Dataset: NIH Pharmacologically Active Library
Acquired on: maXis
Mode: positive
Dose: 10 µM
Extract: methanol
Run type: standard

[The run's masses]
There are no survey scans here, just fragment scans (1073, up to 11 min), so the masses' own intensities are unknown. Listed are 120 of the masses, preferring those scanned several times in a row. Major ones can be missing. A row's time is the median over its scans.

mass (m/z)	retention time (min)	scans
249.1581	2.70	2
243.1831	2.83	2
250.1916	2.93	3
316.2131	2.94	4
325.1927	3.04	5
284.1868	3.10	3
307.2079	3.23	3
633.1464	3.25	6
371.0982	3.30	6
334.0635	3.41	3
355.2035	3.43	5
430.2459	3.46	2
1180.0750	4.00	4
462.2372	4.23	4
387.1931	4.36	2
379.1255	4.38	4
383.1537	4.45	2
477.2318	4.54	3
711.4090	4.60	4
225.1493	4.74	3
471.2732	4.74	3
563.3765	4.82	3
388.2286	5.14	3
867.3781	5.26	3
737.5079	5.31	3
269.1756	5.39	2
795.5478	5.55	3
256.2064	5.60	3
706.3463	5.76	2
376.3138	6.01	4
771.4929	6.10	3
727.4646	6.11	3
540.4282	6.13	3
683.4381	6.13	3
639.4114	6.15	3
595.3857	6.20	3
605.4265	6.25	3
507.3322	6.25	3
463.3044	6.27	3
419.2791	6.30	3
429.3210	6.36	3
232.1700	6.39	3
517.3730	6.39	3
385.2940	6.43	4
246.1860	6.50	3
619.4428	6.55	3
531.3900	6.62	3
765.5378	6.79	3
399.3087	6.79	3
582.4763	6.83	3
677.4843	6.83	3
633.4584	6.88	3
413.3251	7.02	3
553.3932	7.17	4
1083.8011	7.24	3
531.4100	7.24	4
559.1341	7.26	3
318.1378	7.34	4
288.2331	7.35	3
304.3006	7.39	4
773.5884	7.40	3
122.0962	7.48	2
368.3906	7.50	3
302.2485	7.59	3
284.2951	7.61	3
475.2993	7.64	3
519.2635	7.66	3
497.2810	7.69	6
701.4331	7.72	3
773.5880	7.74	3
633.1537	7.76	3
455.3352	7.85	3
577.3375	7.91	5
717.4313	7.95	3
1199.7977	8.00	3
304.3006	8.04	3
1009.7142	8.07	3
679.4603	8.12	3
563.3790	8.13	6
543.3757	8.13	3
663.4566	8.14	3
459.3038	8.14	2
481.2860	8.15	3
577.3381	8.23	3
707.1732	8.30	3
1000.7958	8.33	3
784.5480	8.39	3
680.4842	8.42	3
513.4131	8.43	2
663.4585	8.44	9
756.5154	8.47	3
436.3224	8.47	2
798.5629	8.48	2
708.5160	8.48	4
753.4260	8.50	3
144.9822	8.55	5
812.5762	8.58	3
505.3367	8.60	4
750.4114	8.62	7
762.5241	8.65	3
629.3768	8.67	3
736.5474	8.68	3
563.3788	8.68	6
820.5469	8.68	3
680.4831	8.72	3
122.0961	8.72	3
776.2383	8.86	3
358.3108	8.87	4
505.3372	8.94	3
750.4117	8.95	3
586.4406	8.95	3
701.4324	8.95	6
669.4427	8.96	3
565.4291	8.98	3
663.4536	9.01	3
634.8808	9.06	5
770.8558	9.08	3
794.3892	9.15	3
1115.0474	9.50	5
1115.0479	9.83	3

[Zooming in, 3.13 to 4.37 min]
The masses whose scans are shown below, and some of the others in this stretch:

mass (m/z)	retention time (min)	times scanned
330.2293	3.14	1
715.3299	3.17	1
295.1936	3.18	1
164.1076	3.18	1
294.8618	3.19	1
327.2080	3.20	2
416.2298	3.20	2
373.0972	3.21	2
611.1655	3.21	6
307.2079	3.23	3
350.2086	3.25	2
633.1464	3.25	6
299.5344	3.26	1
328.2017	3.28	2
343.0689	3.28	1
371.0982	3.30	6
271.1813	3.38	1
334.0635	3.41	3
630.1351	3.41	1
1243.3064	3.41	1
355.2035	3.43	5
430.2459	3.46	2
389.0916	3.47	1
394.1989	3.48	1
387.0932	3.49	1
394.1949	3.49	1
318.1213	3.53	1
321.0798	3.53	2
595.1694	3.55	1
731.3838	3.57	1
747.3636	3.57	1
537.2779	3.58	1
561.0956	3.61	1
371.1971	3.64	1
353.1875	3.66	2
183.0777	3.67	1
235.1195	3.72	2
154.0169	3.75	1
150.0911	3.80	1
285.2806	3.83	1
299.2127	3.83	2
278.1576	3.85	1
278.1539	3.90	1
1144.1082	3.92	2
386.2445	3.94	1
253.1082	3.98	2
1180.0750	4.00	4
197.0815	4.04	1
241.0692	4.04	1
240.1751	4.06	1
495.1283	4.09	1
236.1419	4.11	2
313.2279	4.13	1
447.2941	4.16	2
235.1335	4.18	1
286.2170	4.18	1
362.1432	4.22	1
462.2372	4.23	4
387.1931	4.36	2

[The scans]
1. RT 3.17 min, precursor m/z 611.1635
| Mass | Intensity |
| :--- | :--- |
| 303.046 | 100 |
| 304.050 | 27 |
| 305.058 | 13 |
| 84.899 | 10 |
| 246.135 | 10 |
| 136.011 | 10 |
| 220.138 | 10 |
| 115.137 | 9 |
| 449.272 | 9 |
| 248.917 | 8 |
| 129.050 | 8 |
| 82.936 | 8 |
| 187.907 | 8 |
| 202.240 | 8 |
Ion formula C27H31O16+; adduct and structure open.

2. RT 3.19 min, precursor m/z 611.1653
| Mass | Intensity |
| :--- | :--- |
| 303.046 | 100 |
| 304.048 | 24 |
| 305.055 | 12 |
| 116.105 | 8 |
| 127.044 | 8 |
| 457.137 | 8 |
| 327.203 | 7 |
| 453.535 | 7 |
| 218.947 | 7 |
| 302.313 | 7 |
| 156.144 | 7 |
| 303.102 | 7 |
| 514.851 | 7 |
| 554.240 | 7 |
Tentative composition C27H31O16+.
Assigned peaks:
  457.137 = C20H25O12+ loss of C7H6O4
  303.102 = C20H15O3+

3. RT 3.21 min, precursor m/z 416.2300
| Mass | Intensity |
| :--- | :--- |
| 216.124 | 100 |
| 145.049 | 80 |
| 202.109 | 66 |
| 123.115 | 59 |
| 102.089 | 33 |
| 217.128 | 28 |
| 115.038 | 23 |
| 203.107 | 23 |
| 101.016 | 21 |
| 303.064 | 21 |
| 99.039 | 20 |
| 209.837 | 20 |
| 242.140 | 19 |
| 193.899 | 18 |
C20H34NO8+; most likely C20H33NO8 as [M+H]+. No structure assigned. A better scan would help confirm this.
Assigned peaks:
  242.140 = C12H20NO4+ loss of C8H14O4
  216.124 = C10H18NO4+
  203.107 = C13H15O2+
  202.109 = C9H16NO4+
  145.049 = C6H9O4+
  123.115 = C9H15+
  115.038 = C5H7O3+
Chance of each structure for C20H33NO8 [M+H]+:
  COC(=O)CCC(=O)OCCN1C(C)(C)CC(OC(=O)CCC(=O)O)CC1(C)C (in silico) 0.16
  not listed 0.84

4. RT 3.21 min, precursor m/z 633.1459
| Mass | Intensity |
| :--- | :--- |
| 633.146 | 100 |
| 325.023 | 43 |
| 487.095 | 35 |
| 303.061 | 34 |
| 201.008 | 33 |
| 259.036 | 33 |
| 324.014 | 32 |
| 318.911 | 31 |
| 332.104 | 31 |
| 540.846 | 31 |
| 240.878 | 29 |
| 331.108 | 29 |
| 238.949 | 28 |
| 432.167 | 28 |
Ion formula C27H30NaO16+; adduct and structure open. Another ion of the same compound would help confirm this.

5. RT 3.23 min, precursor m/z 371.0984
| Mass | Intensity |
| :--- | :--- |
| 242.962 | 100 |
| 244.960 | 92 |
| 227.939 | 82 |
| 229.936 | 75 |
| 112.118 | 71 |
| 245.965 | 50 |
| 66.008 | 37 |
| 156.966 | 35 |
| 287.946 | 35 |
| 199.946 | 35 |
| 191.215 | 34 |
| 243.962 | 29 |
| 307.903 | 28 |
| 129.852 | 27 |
Tentative composition C16H24BrN2O3+. Some main peaks are unassigned, so the spectrum may be mixed.

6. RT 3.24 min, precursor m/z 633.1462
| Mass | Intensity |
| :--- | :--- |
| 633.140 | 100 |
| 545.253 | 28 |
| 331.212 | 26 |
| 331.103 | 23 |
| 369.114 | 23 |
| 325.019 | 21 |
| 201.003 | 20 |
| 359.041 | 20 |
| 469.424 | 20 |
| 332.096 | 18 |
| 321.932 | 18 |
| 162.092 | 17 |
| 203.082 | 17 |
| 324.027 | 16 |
Tentative composition C27H30NaO16+.
Assigned peaks:
  633.140 = precursor
  331.103 = C14H19O9+
  201.003 = C7H5O7+
Chance of each structure for C27H30O16 [M+Na]+:
  RUTIN, CC1OC(OCC2OC(Oc3c(-c4ccc(O)c(O)c4)oc4cc(O)cc(O)c4c3=O)C(O)C(O)C2O)C(O)C(O)C1O 0.11
  CC1OC(OCC2OC(O)C(O)C(O)C2O)C(O)C(Oc2c(-c3ccc(O)c(O)c3)oc3cc(O)cc(O)c3c2=O)C1O 0.04
  CC1OC(C2(O)C(Oc3c(-c4ccc(O)c(O)c4)oc4cc(O)cc(O)c4c3=O)OC(CO)C(O)C2O)C(O)C(O)C1O 0.03
  not listed 0.82

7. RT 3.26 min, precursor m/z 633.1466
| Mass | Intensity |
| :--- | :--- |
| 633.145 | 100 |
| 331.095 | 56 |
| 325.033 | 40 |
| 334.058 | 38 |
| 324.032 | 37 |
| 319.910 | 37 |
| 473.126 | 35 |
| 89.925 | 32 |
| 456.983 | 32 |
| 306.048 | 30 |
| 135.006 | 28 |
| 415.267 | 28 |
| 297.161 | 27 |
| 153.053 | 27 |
Tentatively RUTIN, CC1OC(OCC2OC(Oc3c(-c4ccc(O)c(O)c4)oc4cc(O)cc(O)c4c3=O)C(O)C(O)C2O)C(O)C(O)C1O or a related isomer (C27H30O16, [M+Na]+).

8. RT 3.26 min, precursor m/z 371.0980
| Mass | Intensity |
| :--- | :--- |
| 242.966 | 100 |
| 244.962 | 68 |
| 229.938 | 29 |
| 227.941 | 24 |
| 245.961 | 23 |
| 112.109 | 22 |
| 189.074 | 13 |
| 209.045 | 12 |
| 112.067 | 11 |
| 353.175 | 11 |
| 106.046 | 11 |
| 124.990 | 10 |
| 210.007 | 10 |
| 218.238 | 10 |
Ion formula C16H24BrN2O3+; adduct and structure open. Some main peaks are unassigned, so the spectrum may be mixed.

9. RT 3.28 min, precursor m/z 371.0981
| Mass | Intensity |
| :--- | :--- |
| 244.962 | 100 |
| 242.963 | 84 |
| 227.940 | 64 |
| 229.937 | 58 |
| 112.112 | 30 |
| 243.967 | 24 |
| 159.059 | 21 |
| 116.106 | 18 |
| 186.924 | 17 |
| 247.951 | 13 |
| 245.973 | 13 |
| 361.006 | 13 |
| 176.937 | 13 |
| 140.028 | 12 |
Ion formula C16H24BrN2O3+; adduct and structure open. Some main peaks are unassigned, so the spectrum may be mixed.

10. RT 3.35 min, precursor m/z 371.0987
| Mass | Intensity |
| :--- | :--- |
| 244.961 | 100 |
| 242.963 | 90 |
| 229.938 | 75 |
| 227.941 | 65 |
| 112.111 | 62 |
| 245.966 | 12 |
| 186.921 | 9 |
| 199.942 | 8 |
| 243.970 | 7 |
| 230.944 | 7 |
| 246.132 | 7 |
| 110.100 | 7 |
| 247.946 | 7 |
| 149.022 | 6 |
Best structure, with high confidence: Remoxipride, CCN1CCCC1CNC(=O)c1c(OC)ccc(Br)c1OC (C16H23BrN2O3, [M+H]+). Class: Benzene and substituted derivatives.
Assigned peaks:
  242.963 = C9H8BrO3+ (piece *C(=O)c1c(OC)ccc(Br)c1OC)
  149.022 = C8H5O3+
  112.111 = C7H14N+ (piece *CC1CCCN1CC)
Chance of each structure for C16H23BrN2O3 [M+H]+:
  Remoxipride, CCN1CCCC1CNC(=O)c1c(OC)ccc(Br)c1OC 0.98
  not listed 0.02

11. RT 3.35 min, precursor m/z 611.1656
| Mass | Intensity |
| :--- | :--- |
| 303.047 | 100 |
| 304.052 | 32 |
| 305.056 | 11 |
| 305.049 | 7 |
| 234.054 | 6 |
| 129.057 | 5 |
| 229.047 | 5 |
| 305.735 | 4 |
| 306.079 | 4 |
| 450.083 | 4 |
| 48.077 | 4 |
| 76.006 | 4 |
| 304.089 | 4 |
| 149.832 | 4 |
Elutes with scan 7, and together they fit one molecule, C27H30O16, as [M+Na]+ there and [M+H]+ here. That would make the ion C27H31O16+.
Assigned peaks:
  303.047 = C15H11O7+
  229.047 = C13H9O4+

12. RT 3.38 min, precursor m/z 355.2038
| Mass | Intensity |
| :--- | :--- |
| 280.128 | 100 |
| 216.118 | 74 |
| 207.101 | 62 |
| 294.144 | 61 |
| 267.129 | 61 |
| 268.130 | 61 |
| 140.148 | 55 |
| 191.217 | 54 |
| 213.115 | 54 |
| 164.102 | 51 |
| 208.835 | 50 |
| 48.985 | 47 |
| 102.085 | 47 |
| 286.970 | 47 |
Ion formula C21H27N2O3+; adduct and structure open. A better scan would help confirm this. Some main peaks are unassigned, so the spectrum may be mixed.

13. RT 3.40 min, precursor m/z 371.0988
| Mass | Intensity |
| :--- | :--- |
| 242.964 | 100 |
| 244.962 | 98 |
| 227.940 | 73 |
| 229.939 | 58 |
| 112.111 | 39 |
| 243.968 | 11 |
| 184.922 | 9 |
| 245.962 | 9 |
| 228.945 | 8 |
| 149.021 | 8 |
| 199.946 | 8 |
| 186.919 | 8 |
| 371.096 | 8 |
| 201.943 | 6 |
Best structure, with high confidence: Remoxipride, CCN1CCCC1CNC(=O)c1c(OC)ccc(Br)c1OC (C16H23BrN2O3, [M+H]+).
Assigned peaks:
  371.096 = precursor
  242.964 = C9H8BrO3+ (piece *C(=O)c1c(OC)ccc(Br)c1OC)
  149.021 = C8H5O3+
  112.111 = C7H14N+ (piece *CC1CCCN1CC)
Chance of each structure for C16H23BrN2O3 [M+H]+:
  Remoxipride, CCN1CCCC1CNC(=O)c1c(OC)ccc(Br)c1OC 1.00
  not listed 0.00

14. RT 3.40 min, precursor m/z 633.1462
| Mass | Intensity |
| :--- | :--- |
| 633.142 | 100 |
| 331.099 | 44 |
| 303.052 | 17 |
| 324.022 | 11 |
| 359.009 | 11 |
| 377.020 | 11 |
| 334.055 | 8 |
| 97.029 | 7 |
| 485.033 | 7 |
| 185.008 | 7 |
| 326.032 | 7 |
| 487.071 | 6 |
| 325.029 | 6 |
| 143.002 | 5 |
Tentative composition C27H30NaO16+. Class: Flavonoids.
Assigned peaks:
  633.142 = precursor
  485.033 = C20H14NaO13+ loss of C7H16O3
  185.008 = C7H5O6+
  97.029 = C5H5O2+
Chance of each structure for C27H30O16 [M+Na]+:
  RUTIN, CC1OC(OCC2OC(Oc3c(-c4ccc(O)c(O)c4)oc4cc(O)cc(O)c4c3=O)C(O)C(O)C2O)C(O)C(O)C1O 0.07
  CC1OC(OC2C(O)C(CO)OC(Oc3cc(O)c4c(=O)c(O)c(-c5ccc(O)c(O)c5)oc4c3)C2O)C(O)C(O)C1O 0.06
  CC1OC(OC2C(Oc3c(O)cc4oc(-c5ccc(O)cc5)c(O)c(=O)c4c3O)OC(CO)C(O)C2O)C(O)C(O)C1O 0.05
  O=c1c(OC2OC(COC3CC(O)C(O)C(CO)O3)C(O)C(O)C2O)c(-c2ccc(O)c(O)c2)oc2cc(O)cc(O)c12 0.04
  CC1OC(OCC2(O)COC(Oc3c(-c4ccc(O)c(O)c4)oc4cc(O)cc(O)c4c3=O)C(O)C2O)C(O)C(O)C1O 0.04
  not listed 0.74

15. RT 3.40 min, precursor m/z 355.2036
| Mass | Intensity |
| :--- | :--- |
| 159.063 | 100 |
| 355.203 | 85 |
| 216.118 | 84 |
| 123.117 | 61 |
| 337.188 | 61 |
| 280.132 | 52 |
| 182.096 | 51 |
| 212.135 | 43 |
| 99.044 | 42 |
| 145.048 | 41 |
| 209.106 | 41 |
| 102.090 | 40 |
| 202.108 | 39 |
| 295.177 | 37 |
Ion formula C21H27N2O3+; adduct and structure open. A better scan would help confirm this.
Assigned peaks:
  355.203 = precursor
  337.188 = C21H25N2O2+ loss of H2O
  295.177 = C19H23N2O+ loss of C2H4O2
  280.132 = C18H18NO2+ loss of C3H9NO
  209.106 = C14H13N2+ loss of C7H14O3
  182.096 = C13H12N+ loss of C8H15NO3
  123.117 = C9H15+
  102.090 = C5H12NO+
  99.044 = C5H7O2+

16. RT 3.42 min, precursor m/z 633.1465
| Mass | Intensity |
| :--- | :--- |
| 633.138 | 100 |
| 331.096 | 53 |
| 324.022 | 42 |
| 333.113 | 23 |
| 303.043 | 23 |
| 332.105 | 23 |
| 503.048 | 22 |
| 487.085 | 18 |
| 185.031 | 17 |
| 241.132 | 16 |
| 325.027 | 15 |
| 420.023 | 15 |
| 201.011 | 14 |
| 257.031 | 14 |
Tentatively RUTIN, CC1OC(OCC2OC(Oc3c(-c4ccc(O)c(O)c4)oc4cc(O)cc(O)c4c3=O)C(O)C(O)C2O)C(O)C(O)C1O or a related isomer (C27H30O16, [M+Na]+).
Assigned peaks:
  633.138 = precursor
  257.031 = C10H9O8+
Chance of each structure for C27H30O16 [M+Na]+:
  RUTIN, CC1OC(OCC2OC(Oc3c(-c4ccc(O)c(O)c4)oc4cc(O)cc(O)c4c3=O)C(O)C(O)C2O)C(O)C(O)C1O 0.25
  CC1OC(OC2C(O)C(CO)OC(Oc3cc(O)c4c(=O)c(O)c(-c5ccc(O)c(O)c5)oc4c3)C2O)C(O)C(O)C1O 0.05
  not listed 0.70

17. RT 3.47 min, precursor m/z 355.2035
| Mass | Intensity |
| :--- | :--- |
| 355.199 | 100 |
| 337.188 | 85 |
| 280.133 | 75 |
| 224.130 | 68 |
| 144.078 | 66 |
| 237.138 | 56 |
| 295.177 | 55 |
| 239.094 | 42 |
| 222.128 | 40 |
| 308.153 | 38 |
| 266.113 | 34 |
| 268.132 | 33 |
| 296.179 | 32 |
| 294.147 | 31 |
Ion formula C21H27N2O3+; adduct and structure open.
Assigned peaks:
  355.199 = precursor
  337.188 = C21H25N2O2+ loss of H2O
  295.177 = C19H23N2O+ loss of C2H4O2
  294.147 = C19H20NO2+ loss of C2H7NO
  280.133 = C18H18NO2+ loss of C3H9NO
  268.132 = C17H18NO2+ loss of C4H9NO
  237.138 = C16H17N2+ loss of C5H10O3
  222.128 = C16H16N+ loss of C5H11NO3

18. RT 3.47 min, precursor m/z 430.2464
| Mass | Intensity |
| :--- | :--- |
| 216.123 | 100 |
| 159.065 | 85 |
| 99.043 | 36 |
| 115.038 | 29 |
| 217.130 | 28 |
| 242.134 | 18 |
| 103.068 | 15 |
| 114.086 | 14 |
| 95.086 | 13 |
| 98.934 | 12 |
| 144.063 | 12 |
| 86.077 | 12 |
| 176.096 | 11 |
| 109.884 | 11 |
[M+H]+ of C21H35NO8, probably COC(=O)CCC(=O)OCCN1C(C)(C)CC(OC(=O)CCC(=O)OC)CC1(C)C. A better scan would help confirm this.
Assigned peaks:
  216.123 = C10H18NO4+
  159.065 = C7H11O4+ (piece *CCOC(=O)CCC(=O)OC)
  144.063 = C6H10NO3+
  115.038 = C5H7O3+ (piece *C(=O)CCC(=O)OC)
  99.043 = C5H7O2+
  95.086 = C7H11+
Chance of each structure for C21H35NO8 [M+H]+:
  COC(=O)CCC(=O)OCCN1C(C)(C)CC(OC(=O)CCC(=O)OC)CC1(C)C 0.73
  not listed 0.27

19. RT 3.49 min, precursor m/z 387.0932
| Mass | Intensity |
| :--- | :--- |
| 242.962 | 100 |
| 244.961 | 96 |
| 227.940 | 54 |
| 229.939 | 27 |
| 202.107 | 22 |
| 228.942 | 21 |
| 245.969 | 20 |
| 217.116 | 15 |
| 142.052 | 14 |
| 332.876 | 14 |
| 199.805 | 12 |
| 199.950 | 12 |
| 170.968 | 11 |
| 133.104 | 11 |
C16H24BrN2O4+; most likely C16H23BrN2O4 as [M+H]+. No structure assigned. Some main peaks are unassigned, so the spectrum may be mixed.

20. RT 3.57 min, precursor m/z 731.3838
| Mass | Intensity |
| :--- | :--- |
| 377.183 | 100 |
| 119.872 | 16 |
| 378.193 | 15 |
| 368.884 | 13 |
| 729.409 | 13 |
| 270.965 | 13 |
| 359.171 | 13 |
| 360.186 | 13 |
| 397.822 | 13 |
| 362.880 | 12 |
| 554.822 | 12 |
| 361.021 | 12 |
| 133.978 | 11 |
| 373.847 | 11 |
Tentative composition C42H52N4NaO6+. Another ion of the same compound would help confirm this.
Assigned peaks:
  360.186 = C17H27N3NaO4+

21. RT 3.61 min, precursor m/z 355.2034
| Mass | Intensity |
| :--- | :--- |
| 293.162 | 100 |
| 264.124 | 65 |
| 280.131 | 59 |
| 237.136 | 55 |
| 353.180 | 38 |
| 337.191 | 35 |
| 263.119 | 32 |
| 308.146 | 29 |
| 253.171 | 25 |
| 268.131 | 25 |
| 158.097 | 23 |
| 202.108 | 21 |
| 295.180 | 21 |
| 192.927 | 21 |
Tentative composition C21H27N2O3+.
Assigned peaks:
  337.191 = C21H25N2O2+ loss of H2O
  295.180 = C19H23N2O+ loss of C2H4O2
  293.162 = C19H21N2O+ loss of C2H6O2
  280.131 = C18H18NO2+ loss of C3H9NO
  268.131 = C17H18NO2+ loss of C4H9NO
  253.171 = C17H21N2+ loss of C4H6O3
  237.136 = C16H17N2+ loss of C5H10O3
  158.097 = C11H12N+ loss of C10H15NO3

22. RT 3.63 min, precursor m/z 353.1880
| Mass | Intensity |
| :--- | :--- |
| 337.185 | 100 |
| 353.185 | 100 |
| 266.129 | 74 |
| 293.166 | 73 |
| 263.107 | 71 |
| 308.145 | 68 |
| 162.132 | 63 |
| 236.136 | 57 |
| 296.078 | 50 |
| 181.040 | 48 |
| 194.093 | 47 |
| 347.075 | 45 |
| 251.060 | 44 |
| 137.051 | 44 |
Tentative composition C21H25N2O3+. A better scan would help confirm this.

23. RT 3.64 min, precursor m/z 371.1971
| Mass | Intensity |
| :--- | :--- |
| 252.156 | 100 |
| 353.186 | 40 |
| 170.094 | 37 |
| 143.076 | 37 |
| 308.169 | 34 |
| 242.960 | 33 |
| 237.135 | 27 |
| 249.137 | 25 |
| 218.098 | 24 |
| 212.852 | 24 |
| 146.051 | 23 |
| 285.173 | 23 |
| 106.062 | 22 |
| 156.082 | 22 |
Tentative composition C21H27N2O4+. A better scan would help confirm this. Some main peaks are unassigned, so the spectrum may be mixed.

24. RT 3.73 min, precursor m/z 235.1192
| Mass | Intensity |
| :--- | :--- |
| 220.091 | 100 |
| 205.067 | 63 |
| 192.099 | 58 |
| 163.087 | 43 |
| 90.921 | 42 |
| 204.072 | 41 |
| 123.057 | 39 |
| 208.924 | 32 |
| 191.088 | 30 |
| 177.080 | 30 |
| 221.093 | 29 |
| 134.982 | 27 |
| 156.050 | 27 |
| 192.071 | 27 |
Tentative composition C11H15N4O2+. Some main peaks are unassigned, so the spectrum may be mixed.

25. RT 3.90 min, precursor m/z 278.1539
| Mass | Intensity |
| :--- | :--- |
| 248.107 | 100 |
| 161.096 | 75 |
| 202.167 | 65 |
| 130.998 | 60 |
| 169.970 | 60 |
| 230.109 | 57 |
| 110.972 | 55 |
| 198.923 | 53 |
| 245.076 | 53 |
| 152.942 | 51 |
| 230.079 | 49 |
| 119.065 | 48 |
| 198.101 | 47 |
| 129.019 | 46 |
Tentative composition C19H20NO+. Another ion of the same compound would help confirm this. Some main peaks are unassigned, so the spectrum may be mixed.

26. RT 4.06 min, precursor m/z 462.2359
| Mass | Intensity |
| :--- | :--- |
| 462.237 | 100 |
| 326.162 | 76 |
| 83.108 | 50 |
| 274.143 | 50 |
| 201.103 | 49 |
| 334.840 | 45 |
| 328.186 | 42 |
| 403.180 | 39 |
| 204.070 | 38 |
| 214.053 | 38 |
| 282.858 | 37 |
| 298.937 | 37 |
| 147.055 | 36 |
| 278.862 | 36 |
Tentatively pimozide, O=c1[nH]c2ccccc2n1C1CCN(CCCC(c2ccc(F)cc2)c2ccc(F)cc2)CC1 (C28H29F2N3O, [M+H]+). Class: Benzene and substituted derivatives.
Assigned peaks:
  462.237 = precursor
  328.186 = C21H24F2N+ loss of C7H6N2O
  274.143 = C17H18F2N+ loss of C11H12N2O
  201.103 = C12H13N2O+
  147.055 = C8H7N2O+
Chance of each structure for C28H29F2N3O [M+H]+:
  pimozide, O=c1[nH]c2ccccc2n1C1CCN(CCCC(c2ccc(F)cc2)c2ccc(F)cc2)CC1 0.61
  O=c1[nH]c2ccccc2n1C1CCN(CCCC(c2ccc(F)cc2)c2ccccc2F)CC1 0.04
  not listed 0.35

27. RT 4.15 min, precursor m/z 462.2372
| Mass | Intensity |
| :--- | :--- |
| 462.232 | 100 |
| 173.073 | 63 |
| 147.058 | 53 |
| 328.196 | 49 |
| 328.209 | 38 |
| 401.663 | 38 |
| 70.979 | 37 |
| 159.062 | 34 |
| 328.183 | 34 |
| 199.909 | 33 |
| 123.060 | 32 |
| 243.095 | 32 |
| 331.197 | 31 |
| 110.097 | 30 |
Tentative composition C28H30F2N3O+.
Assigned peaks:
  462.232 = precursor
  331.197 = C20H25F2N2+ loss of C8H5NO
  328.209 = C21H27FNO+ loss of C7H3FN2
  159.062 = C8H9F2O+
  147.058 = C10H8F+
  110.097 = C7H12N+

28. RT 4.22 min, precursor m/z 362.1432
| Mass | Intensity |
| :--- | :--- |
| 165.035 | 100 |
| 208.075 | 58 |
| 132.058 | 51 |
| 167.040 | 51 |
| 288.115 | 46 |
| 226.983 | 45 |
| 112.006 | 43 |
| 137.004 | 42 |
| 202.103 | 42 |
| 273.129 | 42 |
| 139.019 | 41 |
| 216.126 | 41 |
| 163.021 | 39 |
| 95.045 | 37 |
[M+H]+ of C19H23NO4S, probably Benoxathian, COc1cccc(OC)c1OCCNCC1CSc2ccccc2O1.
Assigned peaks:
  273.129 = C17H21OS+ loss of C2H3NO3
  208.075 = C14H10NO+
  163.021 = C9H7OS+ loss of C10H17NO3
  139.019 = C7H7OS+
  137.004 = C7H5OS+
  112.006 = CH6NO3S+
Chance of each structure for C19H23NO4S [M+H]+:
  Benoxathian, COc1cccc(OC)c1OCCNCC1CSc2ccccc2O1 0.83
  not listed 0.17

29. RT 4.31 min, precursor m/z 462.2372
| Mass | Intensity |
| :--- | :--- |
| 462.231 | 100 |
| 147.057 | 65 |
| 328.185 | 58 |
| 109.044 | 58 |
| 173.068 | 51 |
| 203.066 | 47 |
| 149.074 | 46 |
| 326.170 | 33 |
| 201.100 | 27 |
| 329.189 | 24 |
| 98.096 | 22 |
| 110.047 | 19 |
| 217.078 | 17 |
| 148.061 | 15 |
Ion formula C28H30F2N3O+; adduct and structure open.
Assigned peaks:
  462.231 = precursor
  328.185 = C21H24F2N+ loss of C7H6N2O
  326.170 = C21H22F2N+ loss of C7H8N2O
  217.078 = C12H10FN2O+
  203.066 = C13H9F2+
  201.100 = C12H13N2O+
  149.074 = C10H10F+
  98.096 = C6H12N+

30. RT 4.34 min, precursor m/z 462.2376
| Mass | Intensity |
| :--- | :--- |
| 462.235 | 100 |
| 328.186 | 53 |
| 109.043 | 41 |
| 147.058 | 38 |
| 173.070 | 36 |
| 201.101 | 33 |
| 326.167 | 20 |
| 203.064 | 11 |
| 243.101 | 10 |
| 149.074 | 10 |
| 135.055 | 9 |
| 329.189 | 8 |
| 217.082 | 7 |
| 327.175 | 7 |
Best structure, with high confidence: pimozide, O=c1[nH]c2ccccc2n1C1CCN(CCCC(c2ccc(F)cc2)c2ccc(F)cc2)CC1 (C28H29F2N3O, [M+H]+). Class: Benzene and substituted derivatives.
Assigned peaks:
  462.235 = precursor
  328.186 = C21H24F2N+ (piece *C1CCN(CCCC(c2ccc(F)cc2)c2ccc(F)cc2)CC1)
  327.175 = C24H23O+ loss of C4H7F2N3
  217.082 = C14H11F2+ (piece *CC(c1ccc(F)cc1)c1ccc(F)cc1)
  203.064 = C13H9F2+ (piece *C(c1ccc(F)cc1)c1ccc(F)cc1)
  201.101 = C12H13N2O+
  173.070 = C10H9N2O+
  149.074 = C10H10F+
  135.055 = C7H7N2O+ (piece *n1c(=O)[nH]c2ccccc21)
  109.043 = C7H6F+ fluorobenzyl
Chance of each structure for C28H29F2N3O [M+H]+:
  pimozide, O=c1[nH]c2ccccc2n1C1CCN(CCCC(c2ccc(F)cc2)c2ccc(F)cc2)CC1 0.96
  not listed 0.04

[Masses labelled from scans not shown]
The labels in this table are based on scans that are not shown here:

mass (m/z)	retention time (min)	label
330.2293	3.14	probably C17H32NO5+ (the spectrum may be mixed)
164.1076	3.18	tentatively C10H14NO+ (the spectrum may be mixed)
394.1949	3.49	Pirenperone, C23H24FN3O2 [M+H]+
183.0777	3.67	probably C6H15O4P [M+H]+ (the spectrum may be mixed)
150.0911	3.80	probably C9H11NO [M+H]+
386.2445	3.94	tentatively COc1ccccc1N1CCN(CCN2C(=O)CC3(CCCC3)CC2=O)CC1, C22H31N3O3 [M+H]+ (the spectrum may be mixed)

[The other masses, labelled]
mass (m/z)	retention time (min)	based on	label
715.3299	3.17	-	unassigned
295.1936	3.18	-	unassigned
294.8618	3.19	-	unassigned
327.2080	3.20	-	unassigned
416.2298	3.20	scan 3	probably C20H33NO8 [M+H]+
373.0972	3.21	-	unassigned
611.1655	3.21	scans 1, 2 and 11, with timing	probably [M+H]+ of the molecule that gives 633.1464 (tentatively RUTIN or an isomer)
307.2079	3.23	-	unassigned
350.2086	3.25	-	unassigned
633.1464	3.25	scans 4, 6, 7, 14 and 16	tentatively RUTIN or an isomer, C27H30O16 [M+Na]+
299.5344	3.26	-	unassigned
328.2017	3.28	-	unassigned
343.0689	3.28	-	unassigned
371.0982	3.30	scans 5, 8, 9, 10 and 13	Remoxipride, C16H23BrN2O3 [M+H]+
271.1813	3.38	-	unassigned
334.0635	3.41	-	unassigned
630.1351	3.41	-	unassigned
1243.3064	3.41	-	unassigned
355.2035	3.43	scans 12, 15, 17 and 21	probably C21H27N2O3+ (the spectrum may be mixed)
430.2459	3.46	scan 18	likely COC(=O)CCC(=O)OCCN1C(C)(C)CC(OC(=O)CCC(=O)OC)CC1(C)C, C21H35NO8 [M+H]+, usually a lab contaminant
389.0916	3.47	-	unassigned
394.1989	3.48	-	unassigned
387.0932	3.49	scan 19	probably C16H23BrN2O4 [M+H]+ (the spectrum may be mixed)
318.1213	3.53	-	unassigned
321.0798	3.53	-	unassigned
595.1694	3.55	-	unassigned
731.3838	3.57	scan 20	tentatively C42H52N4NaO6+
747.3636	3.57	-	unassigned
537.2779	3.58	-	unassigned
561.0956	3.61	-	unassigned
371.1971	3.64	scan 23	tentatively C21H27N2O4+ (the spectrum may be mixed)
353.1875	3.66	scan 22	tentatively C21H25N2O3+
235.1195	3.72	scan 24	tentatively C11H15N4O2+ (the spectrum may be mixed)
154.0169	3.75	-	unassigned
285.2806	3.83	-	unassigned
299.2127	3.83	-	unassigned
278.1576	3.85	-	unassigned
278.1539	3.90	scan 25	tentatively C19H20NO+ (the spectrum may be mixed)
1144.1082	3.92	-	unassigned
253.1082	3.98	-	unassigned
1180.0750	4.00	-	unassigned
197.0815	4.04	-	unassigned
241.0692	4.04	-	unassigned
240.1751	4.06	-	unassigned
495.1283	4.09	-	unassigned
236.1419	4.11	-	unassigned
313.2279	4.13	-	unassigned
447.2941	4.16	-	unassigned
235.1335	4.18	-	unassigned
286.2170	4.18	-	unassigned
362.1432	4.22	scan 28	likely Benoxathian, C19H23NO4S [M+H]+
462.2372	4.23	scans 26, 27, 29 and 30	pimozide, C28H29F2N3O [M+H]+
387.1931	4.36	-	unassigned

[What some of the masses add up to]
- At 3.25 min, 2 masses probably come from one molecule, tentatively RUTIN or an isomer (C27H30O16): 633.1464 [M+Na]+ and 611.1655 [M+H]+.